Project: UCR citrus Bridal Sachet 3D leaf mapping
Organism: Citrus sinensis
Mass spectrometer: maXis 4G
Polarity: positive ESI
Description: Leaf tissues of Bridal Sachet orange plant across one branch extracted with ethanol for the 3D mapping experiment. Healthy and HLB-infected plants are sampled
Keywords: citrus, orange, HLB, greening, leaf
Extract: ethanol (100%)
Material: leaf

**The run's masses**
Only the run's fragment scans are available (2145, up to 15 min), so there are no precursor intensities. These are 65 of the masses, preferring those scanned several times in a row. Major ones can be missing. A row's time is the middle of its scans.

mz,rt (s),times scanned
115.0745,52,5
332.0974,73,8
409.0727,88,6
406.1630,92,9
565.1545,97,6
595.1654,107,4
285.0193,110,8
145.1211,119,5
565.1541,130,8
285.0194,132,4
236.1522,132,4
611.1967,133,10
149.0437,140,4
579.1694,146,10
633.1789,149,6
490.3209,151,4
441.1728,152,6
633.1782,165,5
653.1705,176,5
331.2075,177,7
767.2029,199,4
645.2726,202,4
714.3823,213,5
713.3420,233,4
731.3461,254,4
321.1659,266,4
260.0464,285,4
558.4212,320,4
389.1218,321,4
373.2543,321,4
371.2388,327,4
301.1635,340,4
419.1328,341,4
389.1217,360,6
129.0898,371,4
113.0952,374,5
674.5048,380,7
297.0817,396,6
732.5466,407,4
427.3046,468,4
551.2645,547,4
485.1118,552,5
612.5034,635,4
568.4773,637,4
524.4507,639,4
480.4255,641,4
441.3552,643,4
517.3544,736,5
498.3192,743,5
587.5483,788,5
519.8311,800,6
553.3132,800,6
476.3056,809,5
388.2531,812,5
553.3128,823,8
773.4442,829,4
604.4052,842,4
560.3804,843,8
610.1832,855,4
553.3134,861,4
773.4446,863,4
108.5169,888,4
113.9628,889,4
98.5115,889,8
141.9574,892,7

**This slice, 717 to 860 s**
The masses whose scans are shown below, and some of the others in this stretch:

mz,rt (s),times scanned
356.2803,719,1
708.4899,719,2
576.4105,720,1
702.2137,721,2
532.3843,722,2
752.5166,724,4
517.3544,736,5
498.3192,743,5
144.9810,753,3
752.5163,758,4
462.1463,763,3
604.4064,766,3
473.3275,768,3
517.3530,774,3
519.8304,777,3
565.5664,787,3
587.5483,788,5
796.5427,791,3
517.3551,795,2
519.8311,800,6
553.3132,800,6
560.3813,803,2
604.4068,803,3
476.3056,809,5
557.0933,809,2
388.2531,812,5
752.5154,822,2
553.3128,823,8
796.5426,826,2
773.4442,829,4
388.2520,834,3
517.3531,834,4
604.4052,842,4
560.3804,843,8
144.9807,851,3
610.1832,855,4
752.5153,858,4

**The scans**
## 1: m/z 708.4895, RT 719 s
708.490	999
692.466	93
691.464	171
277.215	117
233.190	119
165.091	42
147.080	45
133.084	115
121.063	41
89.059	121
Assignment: Losses from the precursor: NH3 to 691.464. Assigned ions: 691.464 C36H67O12+, 277.215 C18H29O2+, 233.190 C16H25O+, 89.059 C4H9O2+. Tentatively Octoxynol-11, CC(C)(C)CC(C)(C)c1ccc(OCCOCCOCCOCCOCCOCCOCCOCCOCCOCCOCCO)cc1 (C36H66O12, [M+NH4]+).
Possible structures for C36H66O12 [M+NH4]+ (probability):
- 0.51 Octoxynol-11, CC(C)(C)CC(C)(C)c1ccc(OCCOCCOCCOCCOCCOCCOCCOCCOCCOCCOCCO)cc1
- 0.11 CCCCCCCCc1ccc(OCCOCCOCCOCCOCCOCCOCCOCCOCCOCCOCCO)cc1
- 0.38 none of these

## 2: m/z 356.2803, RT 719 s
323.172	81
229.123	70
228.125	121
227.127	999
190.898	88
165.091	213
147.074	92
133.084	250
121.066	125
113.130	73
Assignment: Tentatively CC(C)(C)CC(C)(C)c1ccc(OCCOCCOCCO)cc1 (C20H34O4, [M+NH4]+). A better scan would help confirm this.
Possible structures for C20H34O4 [M+NH4]+ (probability):
- 0.58 CC(C)(C)CC(C)(C)c1ccc(OCCOCCOCCO)cc1
- 0.03 CCCCCC(C)(C)c1ccc(OCCOCCOCCO)cc1
- 0.39 none of these

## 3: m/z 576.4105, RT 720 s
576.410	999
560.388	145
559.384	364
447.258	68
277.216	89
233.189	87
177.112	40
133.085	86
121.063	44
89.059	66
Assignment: Losses from the precursor: NH3 to 559.384. Peaks explained: 559.384 C30H55O9+, 277.216 C18H29O2+, 233.189 C16H25O+, 133.085 C6H13O3+. [M+NH4]+ of C30H54O9, probably Anapoe-X-114, CC(C)(C)CC(C)(C)c1ccc(OCCOCCOCCOCCOCCOCCOCCOCCO)cc1. Class: Benzene and substituted derivatives.
Possible structures for C30H54O9 [M+NH4]+ (probability):
- 0.75 Anapoe-X-114, CC(C)(C)CC(C)(C)c1ccc(OCCOCCOCCOCCOCCOCCOCCOCCO)cc1
- 0.04 CCCCCCCCc1ccc(OCCOCCOCCOCCOCCOCCOCCOCCO)cc1
- 0.21 none of these

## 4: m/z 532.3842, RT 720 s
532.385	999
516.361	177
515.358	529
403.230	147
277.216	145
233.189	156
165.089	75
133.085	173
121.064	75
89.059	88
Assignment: Losses from the precursor: NH3 to 515.358. Assigned ions: 515.358 C28H51O8+, 233.189 C16H25O+. [M+NH4]+ of C28H50O8, probably CC(C)(C)CC(C)(C)c1ccc(OCCOCCOCCOCCOCCOCCOCCO)cc1. Class: Benzene and substituted derivatives.
Possible structures for C28H50O8 [M+NH4]+ (probability):
- 0.76 CC(C)(C)CC(C)(C)c1ccc(OCCOCCOCCOCCOCCOCCOCCO)cc1
- 0.04 CCCCCC(C)(C)c1ccc(OCCOCCOCCOCCOCCOCCOCCO)cc1
- 0.20 none of these

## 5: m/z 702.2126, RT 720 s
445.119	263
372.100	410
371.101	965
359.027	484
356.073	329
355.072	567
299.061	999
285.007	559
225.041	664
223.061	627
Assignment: Likely siloxane background ion.

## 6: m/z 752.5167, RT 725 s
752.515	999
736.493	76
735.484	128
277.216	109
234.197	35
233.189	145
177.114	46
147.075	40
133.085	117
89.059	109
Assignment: Assigned product ions: 735.484 C38H71O13+, 233.189 C16H25O+, 133.085 C6H13O3+. Composition C38H74NO13+; not identified further.

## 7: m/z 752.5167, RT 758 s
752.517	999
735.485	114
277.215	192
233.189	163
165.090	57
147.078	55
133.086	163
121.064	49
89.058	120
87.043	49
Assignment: Assigned product ions: 735.485 C38H71O13+, 277.215 C18H29O2+, 233.189 C16H25O+, 165.090 C10H13O2+, 147.078 C10H11O+, 133.086 C6H13O3+. Composition C38H74NO13+; not identified further.

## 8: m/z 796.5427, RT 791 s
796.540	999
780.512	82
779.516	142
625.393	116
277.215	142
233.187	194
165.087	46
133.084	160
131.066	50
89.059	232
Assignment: Assigned product ions: 779.516 C40H75O14+, 277.215 C18H29O2+, 233.187 C16H25O+, 89.059 C4H9O2+. Composition C40H78NO14+; not identified further.

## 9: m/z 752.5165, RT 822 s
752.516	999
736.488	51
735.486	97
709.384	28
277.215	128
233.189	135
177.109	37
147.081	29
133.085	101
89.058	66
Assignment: Assigned product ions: 736.488 C37H70NO13+, 735.486 C38H71O13+, 277.215 C18H29O2+, 233.189 C16H25O+, 133.085 C6H13O3+, 89.058 C4H9O2+. Composition C38H74NO13+; not identified further.

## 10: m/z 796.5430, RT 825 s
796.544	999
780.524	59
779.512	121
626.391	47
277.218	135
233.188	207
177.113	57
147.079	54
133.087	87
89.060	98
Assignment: Assigned ions: 277.218 C18H29O2+, 233.188 C16H25O+. Composition C40H78NO14+; not identified further.

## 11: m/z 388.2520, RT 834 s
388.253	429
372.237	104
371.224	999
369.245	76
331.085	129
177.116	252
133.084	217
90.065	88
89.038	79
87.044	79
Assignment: Assigned ions: 371.224 C16H35O9+, 133.084 C6H13O3+, 89.038 C7H5+, 87.044 C4H7O2+. Composition C16H38NO9+; not identified further. Class: Organooxygen compounds.

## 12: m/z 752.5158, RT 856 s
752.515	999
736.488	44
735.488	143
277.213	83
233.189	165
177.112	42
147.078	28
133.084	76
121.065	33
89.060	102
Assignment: Assigned ions: 736.488 C37H70NO13+, 735.488 C38H71O13+, 277.213 C18H29O2+, 233.189 C16H25O+, 133.084 C6H13O3+, 89.060 C4H9O2+. Composition C38H74NO13+; not identified further.

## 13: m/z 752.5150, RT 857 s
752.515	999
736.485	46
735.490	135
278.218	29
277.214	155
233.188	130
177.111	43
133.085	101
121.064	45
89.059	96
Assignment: Assigned product ions: 735.490 C38H71O13+, 277.214 C18H29O2+, 233.188 C16H25O+, 133.085 C6H13O3+. Composition C38H74NO13+; not identified further.

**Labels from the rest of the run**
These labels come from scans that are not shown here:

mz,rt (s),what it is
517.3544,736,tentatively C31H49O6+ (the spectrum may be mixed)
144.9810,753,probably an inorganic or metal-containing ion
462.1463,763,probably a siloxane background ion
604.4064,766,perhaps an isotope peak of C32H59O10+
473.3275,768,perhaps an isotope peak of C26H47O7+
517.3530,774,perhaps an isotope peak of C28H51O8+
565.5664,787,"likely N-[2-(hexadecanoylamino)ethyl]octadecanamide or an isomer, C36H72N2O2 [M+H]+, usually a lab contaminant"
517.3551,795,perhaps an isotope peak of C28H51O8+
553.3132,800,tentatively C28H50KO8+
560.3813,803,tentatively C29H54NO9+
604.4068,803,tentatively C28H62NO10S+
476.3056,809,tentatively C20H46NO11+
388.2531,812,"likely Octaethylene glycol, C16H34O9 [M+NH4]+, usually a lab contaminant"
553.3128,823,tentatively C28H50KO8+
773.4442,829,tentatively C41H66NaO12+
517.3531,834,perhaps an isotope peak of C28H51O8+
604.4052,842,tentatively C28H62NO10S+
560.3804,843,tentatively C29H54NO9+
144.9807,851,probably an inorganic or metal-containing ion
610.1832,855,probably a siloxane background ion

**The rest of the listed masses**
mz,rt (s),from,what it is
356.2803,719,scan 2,"tentatively CC(C)(C)CC(C)(C)c1ccc(OCCOCCOCCO)cc1, C20H34O4 [M+NH4]+, usually a lab contaminant"
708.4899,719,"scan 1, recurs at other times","tentatively Octoxynol-11, C36H66O12 [M+NH4]+, usually a lab contaminant (perhaps background, or a peak's tail)"
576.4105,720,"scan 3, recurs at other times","likely Anapoe-X-114, C30H54O9 [M+NH4]+, usually a lab contaminant (perhaps background, or a peak's tail)"
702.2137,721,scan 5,probably a siloxane background ion
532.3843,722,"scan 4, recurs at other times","likely CC(C)(C)CC(C)(C)c1ccc(OCCOCCOCCOCCOCCOCCOCCO)cc1, C28H50O8 [M+NH4]+, usually a lab contaminant (perhaps background, or a peak's tail)"
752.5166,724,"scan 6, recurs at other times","C38H74NO13+ (perhaps background, or a peak's tail)"
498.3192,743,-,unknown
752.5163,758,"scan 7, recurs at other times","C38H74NO13+ (perhaps background, or a peak's tail)"
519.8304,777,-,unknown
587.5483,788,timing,"probably [M+Na]+ of the molecule that gives 565.5664 (likely N-[2-(hexadecanoylamino)ethyl]octadecanamide or an isomer), usually a lab contaminant"
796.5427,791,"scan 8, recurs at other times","C40H78NO14+ (perhaps background, or a peak's tail)"
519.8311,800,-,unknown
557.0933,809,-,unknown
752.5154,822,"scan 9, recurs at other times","C38H74NO13+ (perhaps background, or a peak's tail)"
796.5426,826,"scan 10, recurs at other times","C40H78NO14+ (perhaps background, or a peak's tail)"
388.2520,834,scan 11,C16H38NO9+
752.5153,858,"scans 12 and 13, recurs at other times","C38H74NO13+ (perhaps background, or a peak's tail)"

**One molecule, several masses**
- At 787 s, 2 masses probably come from one molecule, likely N-[2-(hexadecanoylamino)ethyl]octadecanamide or an isomer (C36H72N2O2), usually a lab contaminant: 565.5664 [M+H]+ and 587.5483 [M+Na]+.